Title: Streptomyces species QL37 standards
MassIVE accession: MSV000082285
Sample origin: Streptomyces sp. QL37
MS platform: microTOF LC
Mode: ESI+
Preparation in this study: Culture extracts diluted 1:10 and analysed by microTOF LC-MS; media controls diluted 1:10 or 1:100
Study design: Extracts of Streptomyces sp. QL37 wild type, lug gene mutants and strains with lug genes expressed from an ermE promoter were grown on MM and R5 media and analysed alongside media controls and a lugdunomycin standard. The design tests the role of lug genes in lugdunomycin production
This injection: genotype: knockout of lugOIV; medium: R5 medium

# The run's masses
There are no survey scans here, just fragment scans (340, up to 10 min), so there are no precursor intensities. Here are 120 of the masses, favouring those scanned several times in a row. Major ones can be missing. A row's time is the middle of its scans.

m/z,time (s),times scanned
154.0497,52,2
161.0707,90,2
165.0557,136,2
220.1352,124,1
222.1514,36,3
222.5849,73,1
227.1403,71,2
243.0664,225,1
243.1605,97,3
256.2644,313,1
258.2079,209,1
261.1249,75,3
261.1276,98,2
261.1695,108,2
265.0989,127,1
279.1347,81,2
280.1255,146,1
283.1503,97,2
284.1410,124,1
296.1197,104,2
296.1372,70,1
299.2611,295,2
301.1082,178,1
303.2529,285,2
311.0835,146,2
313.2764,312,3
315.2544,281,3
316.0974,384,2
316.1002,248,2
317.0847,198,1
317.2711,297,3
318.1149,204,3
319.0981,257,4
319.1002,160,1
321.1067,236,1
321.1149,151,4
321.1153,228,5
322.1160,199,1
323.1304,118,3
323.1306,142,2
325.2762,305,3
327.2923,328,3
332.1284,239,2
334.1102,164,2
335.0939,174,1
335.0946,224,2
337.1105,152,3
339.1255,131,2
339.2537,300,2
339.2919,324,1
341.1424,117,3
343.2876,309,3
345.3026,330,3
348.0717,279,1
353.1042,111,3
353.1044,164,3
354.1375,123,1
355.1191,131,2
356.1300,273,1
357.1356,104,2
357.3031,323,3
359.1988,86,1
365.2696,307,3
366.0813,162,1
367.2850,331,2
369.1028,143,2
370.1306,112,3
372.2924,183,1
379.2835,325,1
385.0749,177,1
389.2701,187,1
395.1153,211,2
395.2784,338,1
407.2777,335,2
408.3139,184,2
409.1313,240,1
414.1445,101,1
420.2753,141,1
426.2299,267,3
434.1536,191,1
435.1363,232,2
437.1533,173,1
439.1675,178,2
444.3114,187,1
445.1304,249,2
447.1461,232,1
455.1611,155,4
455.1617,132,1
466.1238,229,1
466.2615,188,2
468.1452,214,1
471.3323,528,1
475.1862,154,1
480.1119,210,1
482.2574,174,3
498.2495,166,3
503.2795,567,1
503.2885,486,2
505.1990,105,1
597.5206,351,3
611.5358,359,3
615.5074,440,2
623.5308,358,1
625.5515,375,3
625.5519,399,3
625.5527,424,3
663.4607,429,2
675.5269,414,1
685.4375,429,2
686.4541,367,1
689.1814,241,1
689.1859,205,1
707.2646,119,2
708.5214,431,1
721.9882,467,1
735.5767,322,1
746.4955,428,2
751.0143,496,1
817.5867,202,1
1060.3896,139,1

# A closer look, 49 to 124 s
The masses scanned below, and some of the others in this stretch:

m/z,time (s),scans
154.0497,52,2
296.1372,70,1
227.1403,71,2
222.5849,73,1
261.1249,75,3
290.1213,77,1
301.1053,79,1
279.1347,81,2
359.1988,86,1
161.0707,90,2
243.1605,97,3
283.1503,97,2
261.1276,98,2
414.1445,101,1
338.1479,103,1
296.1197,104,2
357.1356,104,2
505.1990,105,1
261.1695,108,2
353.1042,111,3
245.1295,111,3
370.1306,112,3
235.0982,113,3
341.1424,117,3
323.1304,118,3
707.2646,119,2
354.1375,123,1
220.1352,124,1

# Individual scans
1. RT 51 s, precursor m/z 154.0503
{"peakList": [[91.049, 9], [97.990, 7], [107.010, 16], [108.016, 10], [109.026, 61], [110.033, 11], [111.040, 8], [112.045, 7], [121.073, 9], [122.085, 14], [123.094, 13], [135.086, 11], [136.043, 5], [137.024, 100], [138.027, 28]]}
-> Precursor loses NH3 to 137.024. No formula scored well. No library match.

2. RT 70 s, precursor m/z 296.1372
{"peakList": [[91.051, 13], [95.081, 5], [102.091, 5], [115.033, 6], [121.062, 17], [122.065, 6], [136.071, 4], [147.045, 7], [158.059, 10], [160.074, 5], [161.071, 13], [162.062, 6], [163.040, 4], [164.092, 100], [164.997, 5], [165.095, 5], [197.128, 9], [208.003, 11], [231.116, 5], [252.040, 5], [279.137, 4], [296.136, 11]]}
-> Tentative composition C12H18N5O4+. A better scan would help confirm this.
Assigned peaks: 91.051 C2H7N2O2+ | 102.091 C5H12NO+ loss of C7H6N4O3 | 121.062 C3H9N2O3+ loss of C9H9N3O | 147.045 C9H7O2+ loss of C3H11N5O2 | 158.059 C10H8NO+ loss of C2H10N4O3 | 161.071 C9H9N2O+ loss of C3H9N3O3 | 163.040 C9H7O3+ loss of C3H11N5O | 197.128 C10H17N2O2+ loss of C2HN3O2 | 296.136 C12H18N5O4+ (precursor)

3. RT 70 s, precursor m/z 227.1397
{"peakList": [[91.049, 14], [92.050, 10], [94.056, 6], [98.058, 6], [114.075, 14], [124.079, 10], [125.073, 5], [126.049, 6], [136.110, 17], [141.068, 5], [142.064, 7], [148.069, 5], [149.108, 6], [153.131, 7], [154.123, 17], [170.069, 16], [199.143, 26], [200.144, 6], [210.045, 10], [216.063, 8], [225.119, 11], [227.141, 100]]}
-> Tentative composition C11H19N2O3+. A better scan would help confirm this.
Assigned peaks: 91.049 C2H7N2O2+ loss of C9H12O | 92.050 C6H6N+ loss of C5H13NO3 | 136.110 C9H14N+ loss of C2H5NO3 | 142.064 C10H8N+ | 149.108 C9H13N2+ loss of C2H6O3 | 154.123 C9H16NO+ loss of C2H3NO2 | 199.143 C10H19N2O2+ loss of CO | 227.141 C11H19N2O3+ (precursor)

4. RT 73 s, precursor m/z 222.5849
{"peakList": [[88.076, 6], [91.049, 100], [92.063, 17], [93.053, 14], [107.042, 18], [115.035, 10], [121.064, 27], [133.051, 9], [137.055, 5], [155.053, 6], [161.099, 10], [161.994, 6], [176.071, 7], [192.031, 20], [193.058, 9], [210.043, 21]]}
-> No formula scored well. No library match.

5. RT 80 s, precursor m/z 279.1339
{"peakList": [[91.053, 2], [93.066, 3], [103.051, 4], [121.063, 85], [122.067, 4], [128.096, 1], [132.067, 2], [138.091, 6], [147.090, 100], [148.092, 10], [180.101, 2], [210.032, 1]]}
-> Tentative composition C14H19N2O4+. A better scan would help confirm this.
Candidates for C14H18N2O4 [M+H]+, with the chance of each: alpha-ribazole, Cc1cc2ncn(C3OC(CO)C(O)C3O)c2cc1C (0.29) | something else (0.71)
Assigned peaks: 103.051 C3H7N2O2+ loss of C11H12O2 | 121.063 C8H9O+ loss of C6H10N2O3 | 138.091 C8H12NO+ loss of C6H7NO3

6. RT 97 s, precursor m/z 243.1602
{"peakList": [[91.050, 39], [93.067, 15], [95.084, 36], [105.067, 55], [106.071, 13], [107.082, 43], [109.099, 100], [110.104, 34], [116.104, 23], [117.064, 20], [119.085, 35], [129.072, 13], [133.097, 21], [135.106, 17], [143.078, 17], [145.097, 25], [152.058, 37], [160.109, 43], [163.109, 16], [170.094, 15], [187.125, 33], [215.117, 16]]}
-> Tentative composition C13H23O4+. Much of the strong signal is not assigned to this ion.

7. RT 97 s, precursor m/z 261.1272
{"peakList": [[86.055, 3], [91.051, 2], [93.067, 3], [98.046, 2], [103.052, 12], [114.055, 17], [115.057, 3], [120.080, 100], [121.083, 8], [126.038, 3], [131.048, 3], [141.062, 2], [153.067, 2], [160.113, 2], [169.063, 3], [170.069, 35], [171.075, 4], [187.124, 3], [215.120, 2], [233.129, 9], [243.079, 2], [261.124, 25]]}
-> Composition C14H17N2O3+; not identified further. Likely class: Carboxylic acids and derivatives.
Assigned peaks: 103.052 C3H7N2O2+ loss of C11H10O | 114.055 C5H8NO2+ loss of C9H9NO | 120.080 C8H10N+ loss of C6H7NO3 | 233.129 C13H17N2O2+ loss of CO | 261.124 C14H17N2O3+ (precursor)

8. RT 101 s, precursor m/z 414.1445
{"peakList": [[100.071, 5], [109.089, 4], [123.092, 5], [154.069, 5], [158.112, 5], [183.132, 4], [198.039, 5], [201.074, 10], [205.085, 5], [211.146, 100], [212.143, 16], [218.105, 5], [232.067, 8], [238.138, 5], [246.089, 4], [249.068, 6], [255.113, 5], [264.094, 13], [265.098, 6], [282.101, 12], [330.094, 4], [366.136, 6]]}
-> Likely formula C16H23N5O6S ([M+H]+, ion C16H24N5O6S+). Likely class: Purine nucleosides. A better scan would help confirm this.
Assigned peaks: 123.092 C7H11N2+ | 154.069 C8H12NS+ | 205.085 C12H13O3+

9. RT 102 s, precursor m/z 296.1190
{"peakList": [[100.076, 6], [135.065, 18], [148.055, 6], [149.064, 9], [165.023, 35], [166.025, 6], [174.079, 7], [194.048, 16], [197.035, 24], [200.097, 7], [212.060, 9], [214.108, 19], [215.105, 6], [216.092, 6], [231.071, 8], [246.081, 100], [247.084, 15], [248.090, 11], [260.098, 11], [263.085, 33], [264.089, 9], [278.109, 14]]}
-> Tentative composition C12H18N5O2S+.
Assigned peaks: 100.076 C5H10NO+ loss of C7H8N4OS | 135.065 C6H7N4+ loss of C6H11NO2S | 149.064 C6H13O2S+ loss of C6H5N5 | 165.023 C6H5N4S+ loss of C6H13NO2 | 174.079 C8H8N5+ loss of C4H10O2S | 194.048 C7H8N5S+ loss of C5H10O2 | 200.097 C7H14N5S+ loss of C5H4O2 | 212.060 C7H10N5OS+ loss of C5H8O | 214.108 C11H12N5+ | 216.092 C7H14N5OS+ loss of C5H4O | 231.071 C11H11N4S+ | 246.081 C11H12N5S+ | 260.098 C12H14N5S+ loss of 2 H2O | 278.109 C12H16N5OS+ loss of H2O

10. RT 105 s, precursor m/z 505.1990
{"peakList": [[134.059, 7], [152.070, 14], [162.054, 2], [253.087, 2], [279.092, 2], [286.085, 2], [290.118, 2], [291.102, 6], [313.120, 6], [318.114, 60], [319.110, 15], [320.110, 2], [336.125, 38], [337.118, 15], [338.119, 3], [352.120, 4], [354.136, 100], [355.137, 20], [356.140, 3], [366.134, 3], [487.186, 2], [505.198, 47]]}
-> Tentative formulas, best first: C28H29N2O7+ 0.22. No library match.

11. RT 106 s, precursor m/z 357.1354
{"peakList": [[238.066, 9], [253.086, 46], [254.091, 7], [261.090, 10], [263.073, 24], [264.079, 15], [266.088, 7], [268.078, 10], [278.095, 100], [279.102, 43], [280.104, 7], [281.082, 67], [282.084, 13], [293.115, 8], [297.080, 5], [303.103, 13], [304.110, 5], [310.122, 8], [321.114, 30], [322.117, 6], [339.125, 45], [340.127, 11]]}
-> Likely formula C20H20O6 ([M+H]+, ion C20H21O6+).
Assigned peaks: 253.086 C16H13O3+ loss of C4H8O3 | 261.090 C18H13O2+ | 263.073 C17H11O3+ | 281.082 C17H13O4+ loss of C3H8O2 | 293.115 C19H17O3+ loss of CH2O2 + H2O | 303.103 C20H15O3+ loss of 3 H2O | 321.114 C20H17O4+ loss of 2 H2O | 339.125 C20H19O5+ loss of H2O

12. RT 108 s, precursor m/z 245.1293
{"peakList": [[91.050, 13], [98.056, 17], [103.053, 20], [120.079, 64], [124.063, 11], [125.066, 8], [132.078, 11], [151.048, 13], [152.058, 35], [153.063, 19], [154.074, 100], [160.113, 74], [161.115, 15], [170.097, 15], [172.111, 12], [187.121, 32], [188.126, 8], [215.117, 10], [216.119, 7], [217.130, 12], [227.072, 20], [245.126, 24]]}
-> [M+H]+ of C14H16N2O2; a weak lead is cyclo(L-Phe-D-Pro), O=C1NC(Cc2ccccc2)C(=O)N2CCCC12 or something close to it. Likely class: Carboxylic acids and derivatives.
Assigned peaks: 91.050 C2H7N2O2+ loss of C12H10 | 103.053 C8H7+ loss of C6H10N2O2 | 120.079 C8H10N+ loss of C6H7NO2 | 160.113 C11H14N+ loss of C3H3NO2 | 170.097 C12H12N+ loss of C2H5NO2 | 172.111 C12H14N+ loss of C2H3NO2 | 187.121 C12H15N2+ loss of C2H2O2 | 215.117 C13H15N2O+ loss of CH2O | 245.126 C14H17N2O2+ (precursor)

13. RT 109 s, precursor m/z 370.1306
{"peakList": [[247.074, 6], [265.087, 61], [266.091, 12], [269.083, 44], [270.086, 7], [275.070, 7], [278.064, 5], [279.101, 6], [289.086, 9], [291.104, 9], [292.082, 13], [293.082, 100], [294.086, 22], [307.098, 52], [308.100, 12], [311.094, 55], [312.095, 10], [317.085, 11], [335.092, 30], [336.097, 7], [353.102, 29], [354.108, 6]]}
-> Likely formula C20H19NO6 ([M+H]+, ion C20H20NO6+).
Assigned peaks: 247.074 C17H11O2+ loss of C3H9NO4 | 265.087 C17H13O3+ loss of C3H7NO3 | 269.083 C16H13O4+ loss of C4H7NO2 | 275.070 C18H11O3+ | 278.064 C13H12NO6+ loss of C7H8 | 279.101 C18H15O3+ loss of C2H5NO3 | 289.086 C19H13O3+ | 291.104 C19H15O3+ loss of CH5NO3 | 292.082 C14H14NO6+ loss of C6H6 | 293.082 C18H13O4+ loss of C2H7NO2 | 307.098 C19H15O4+ loss of CH5NO2 | 311.094 C18H15O5+ loss of C2H5NO | 335.092 C20H15O5+ loss of H2O + NH3 | 353.102 C20H17O6+ loss of NH3

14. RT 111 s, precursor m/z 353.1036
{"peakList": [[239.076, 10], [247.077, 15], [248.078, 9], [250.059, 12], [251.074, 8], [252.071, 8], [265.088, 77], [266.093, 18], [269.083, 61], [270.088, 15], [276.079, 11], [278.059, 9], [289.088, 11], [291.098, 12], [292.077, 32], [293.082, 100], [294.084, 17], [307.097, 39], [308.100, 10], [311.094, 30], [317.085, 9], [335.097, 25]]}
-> Appears at about the same time as scan 13, and the two masses fit one molecule, C20H19NO6, as [M+H]+ there and [M+H-NH3]+ here. From this scan alone: [M+H]+ of C20H16O6; a weak lead is COc1cccc2c1C(=O)c1c(O)cc3c(c1C2=O)C(=O)CC(C)(O)C3 or something close to it.
Candidates for C20H16O6 [M+H]+, with the chance of each: COc1cccc2c1C(=O)c1c(O)cc3c(c1C2=O)C(=O)CC(C)(O)C3 (0.10) | something else (0.90)
Assigned peaks: 247.077 C17H11O2+ loss of C3H6O4 | 265.088 C17H13O3+ loss of C3H4O3 | 269.083 C16H13O4+ loss of C4H4O2 | 289.088 C19H13O3+ loss of CH2O2 + H2O | 293.082 C18H13O4+ loss of C2H4O2 | 307.097 C19H15O4+ loss of CH2O2 | 311.094 C18H15O5+ loss of C2H2O

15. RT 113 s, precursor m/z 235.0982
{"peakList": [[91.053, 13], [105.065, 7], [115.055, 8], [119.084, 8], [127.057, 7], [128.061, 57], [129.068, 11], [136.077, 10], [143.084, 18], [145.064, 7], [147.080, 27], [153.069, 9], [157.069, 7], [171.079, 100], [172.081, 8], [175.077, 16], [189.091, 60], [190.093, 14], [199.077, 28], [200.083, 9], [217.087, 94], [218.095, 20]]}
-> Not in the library, but it fragments like Dihydrocitrinone (Cc1c(O)c(C(=O)O)c(O)c2c1C(C)C(C)OC2=O) offset by -31.9898 = -O2. Ion C13H15O4+, neutral C13H14O4. The scaffold is a hypothesis.
Assigned peaks: 91.053 C7H7+ loss of C6H8O4 | 115.055 C9H7+ loss of C4H8O4 | 119.084 C9H11+ loss of C4H4O4 | 143.084 C11H11+ loss of C2H4O4 | 147.080 C10H11O+ loss of C3H4O3 | 171.079 C12H11O+ loss of CH2O2 + H2O | 175.077 C11H11O2+ loss of C2H4O2 | 189.091 C12H13O2+ loss of CH2O2 | 199.077 C13H11O2+ loss of 2 H2O | 217.087 C13H13O3+ loss of H2O

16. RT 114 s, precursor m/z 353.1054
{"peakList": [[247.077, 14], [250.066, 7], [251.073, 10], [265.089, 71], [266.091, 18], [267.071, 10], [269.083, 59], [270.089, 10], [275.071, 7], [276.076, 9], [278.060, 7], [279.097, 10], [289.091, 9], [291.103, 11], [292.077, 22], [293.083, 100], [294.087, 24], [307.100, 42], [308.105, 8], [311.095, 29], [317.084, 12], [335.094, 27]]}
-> Elutes with scan 13, and together they fit one molecule, C20H19NO6, as [M+H]+ there and [M+H-NH3]+ here. Going by this scan only: [M+H]+ of C20H16O6; a weak lead is COc1cccc2c1C(=O)c1c(O)cc3c(c1C2=O)C(=O)CC(C)(O)C3 or something close to it.
Candidates for C20H16O6 [M+H]+, with the chance of each: COc1cccc2c1C(=O)c1c(O)cc3c(c1C2=O)C(=O)CC(C)(O)C3 (0.10) | something else (0.90)
Assigned peaks: 247.077 C17H11O2+ loss of C3H6O4 | 251.073 C16H11O3+ loss of C4H6O3 | 265.089 C17H13O3+ loss of C3H4O3 | 269.083 C16H13O4+ loss of C4H4O2 | 275.071 C18H11O3+ loss of C2H6O3 | 291.103 C19H15O3+ loss of CH2O3 | 293.083 C18H13O4+ loss of C2H4O2 | 307.100 C19H15O4+ loss of CH2O2 | 311.095 C18H15O5+ loss of C2H2O | 317.084 C20H13O4+ loss of 2 H2O | 335.094 C20H15O5+ loss of H2O

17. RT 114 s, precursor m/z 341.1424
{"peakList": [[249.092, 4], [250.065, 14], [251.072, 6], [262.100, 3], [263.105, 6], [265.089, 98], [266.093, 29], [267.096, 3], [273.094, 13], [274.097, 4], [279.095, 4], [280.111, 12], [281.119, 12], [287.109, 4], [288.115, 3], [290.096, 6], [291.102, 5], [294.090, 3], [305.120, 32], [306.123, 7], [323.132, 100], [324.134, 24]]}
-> Likely formula C20H20O5 ([M+H]+, ion C20H21O5+).

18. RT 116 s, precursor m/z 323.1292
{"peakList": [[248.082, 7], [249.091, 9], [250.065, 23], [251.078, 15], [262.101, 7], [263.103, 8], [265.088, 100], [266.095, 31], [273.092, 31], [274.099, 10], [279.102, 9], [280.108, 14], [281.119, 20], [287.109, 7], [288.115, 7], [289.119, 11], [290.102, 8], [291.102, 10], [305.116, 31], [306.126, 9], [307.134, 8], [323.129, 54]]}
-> Elutes with scan 17, and together they fit one molecule, C20H20O5, as [M+H]+ there and [M+H-H2O]+ here. That would make the ion C20H19O4+.
Assigned peaks: 249.091 C17H13O2+ loss of C3H6O2 | 265.088 C17H13O3+ loss of C3H6O | 273.092 C19H13O2+ | 279.102 C18H15O3+ loss of C2H4O | 281.119 C18H17O3+ loss of C2H2O | 287.109 C20H15O2+ loss of 2 H2O | 291.102 C19H15O3+ loss of CH4O | 305.116 C20H17O3+ loss of H2O | 323.129 C20H19O4+ (precursor)

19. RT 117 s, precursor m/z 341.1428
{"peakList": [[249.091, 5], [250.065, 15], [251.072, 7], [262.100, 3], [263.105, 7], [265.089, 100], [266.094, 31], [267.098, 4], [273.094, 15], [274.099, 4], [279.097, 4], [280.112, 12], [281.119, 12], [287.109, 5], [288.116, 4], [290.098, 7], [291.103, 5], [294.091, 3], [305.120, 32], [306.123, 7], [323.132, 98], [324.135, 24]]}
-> Likely formula C20H20O5 ([M+H]+, ion C20H21O5+).

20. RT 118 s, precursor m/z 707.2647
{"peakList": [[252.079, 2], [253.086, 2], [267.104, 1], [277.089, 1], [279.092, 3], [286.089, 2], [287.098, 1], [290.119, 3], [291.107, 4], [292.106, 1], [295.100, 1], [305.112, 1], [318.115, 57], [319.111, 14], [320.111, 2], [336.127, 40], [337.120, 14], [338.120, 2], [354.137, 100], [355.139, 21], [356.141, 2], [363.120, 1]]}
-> Tentative composition C40H39N2O10+.

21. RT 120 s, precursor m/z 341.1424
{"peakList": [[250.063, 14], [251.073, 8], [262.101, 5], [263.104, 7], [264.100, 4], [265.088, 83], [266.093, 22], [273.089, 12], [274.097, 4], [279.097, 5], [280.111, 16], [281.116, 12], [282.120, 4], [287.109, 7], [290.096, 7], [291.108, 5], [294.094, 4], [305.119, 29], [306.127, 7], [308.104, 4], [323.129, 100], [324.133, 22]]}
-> Composition C20H21O5+; not identified further.
Assigned peaks: 251.073 C16H11O3+ loss of C4H10O2 | 263.104 C18H15O2+ loss of C2H6O3 | 265.088 C17H13O3+ loss of C3H8O2 | 273.089 C19H13O2+ | 281.116 C18H17O3+ loss of C2H4O2 | 287.109 C20H15O2+ loss of 3 H2O | 305.119 C20H17O3+ loss of 2 H2O | 323.129 C20H19O4+ loss of H2O

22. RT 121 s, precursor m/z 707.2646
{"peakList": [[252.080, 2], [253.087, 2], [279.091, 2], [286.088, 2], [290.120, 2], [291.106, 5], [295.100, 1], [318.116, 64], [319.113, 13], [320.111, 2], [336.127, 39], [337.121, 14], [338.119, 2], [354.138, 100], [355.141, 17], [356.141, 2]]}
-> Tentative composition C40H39N2O10+.
Assigned peaks: 318.116 C13H20NO8+ | 336.127 C13H22NO9+ | 354.138 C13H24NO10+

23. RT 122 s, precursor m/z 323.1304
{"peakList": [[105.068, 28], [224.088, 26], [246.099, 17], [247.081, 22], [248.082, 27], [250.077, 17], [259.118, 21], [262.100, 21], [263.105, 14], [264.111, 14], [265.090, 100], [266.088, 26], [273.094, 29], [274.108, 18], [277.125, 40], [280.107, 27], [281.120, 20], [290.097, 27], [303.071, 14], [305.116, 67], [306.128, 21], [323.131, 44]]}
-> Appears at about the same time as scan 17, and together they fit one molecule, C20H20O5, as [M+H]+ there and [M+H-H2O]+ here. The ion is then C20H19O4+.

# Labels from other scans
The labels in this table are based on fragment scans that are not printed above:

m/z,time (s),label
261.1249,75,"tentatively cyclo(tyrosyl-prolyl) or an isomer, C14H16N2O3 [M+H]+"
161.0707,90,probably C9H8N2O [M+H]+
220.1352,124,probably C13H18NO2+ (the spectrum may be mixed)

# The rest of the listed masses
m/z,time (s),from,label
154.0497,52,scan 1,unknown
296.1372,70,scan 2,tentatively C12H18N5O4+
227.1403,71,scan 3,tentatively C11H19N2O3+
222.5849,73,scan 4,unknown
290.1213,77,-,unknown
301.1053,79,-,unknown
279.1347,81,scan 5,tentatively C14H19N2O4+
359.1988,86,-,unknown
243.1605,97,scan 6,tentatively C13H23O4+ (the spectrum may be mixed)
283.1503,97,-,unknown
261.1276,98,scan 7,C14H17N2O3+
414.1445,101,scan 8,probably C16H23N5O6S [M+H]+
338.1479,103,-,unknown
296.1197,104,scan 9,tentatively C12H18N5O2S+
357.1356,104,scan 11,probably C20H20O6 [M+H]+
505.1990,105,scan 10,unknown
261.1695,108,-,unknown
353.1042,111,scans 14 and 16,"tentatively COc1cccc2c1C(=O)c1c(O)cc3c(c1C2=O)C(=O)CC(C)(O)C3 or an isomer, C20H16O6 [M+H]+"
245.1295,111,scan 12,"tentatively cyclo(L-Phe-D-Pro) or an isomer, C14H16N2O2 [M+H]+"
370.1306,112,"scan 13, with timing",probably [M+NH4]+ of the molecule that gives 353.1042 (C20H16O6)
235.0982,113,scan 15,C13H15O4+
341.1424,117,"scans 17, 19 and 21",probably C20H20O5 [M+H]+
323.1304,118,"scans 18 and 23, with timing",probably [M+H-H2O]+ of the molecule that gives 341.1424 (C20H20O5)
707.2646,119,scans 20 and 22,tentatively C40H39N2O10+
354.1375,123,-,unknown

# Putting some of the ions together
- At 111 s, 2 masses probably come from one molecule, tentatively COc1cccc2c1C(=O)c1c(O)cc3c(c1C2=O)C(=O)CC(C)(O)C3 or an isomer (C20H16O6): 353.1042 [M+H]+ and 370.1306 [M+NH4]+.
- At 117 s, 2 masses probably come from one molecule, C20H20O5: 341.1424 [M+H]+ and 323.1304 [M+H-H2O]+.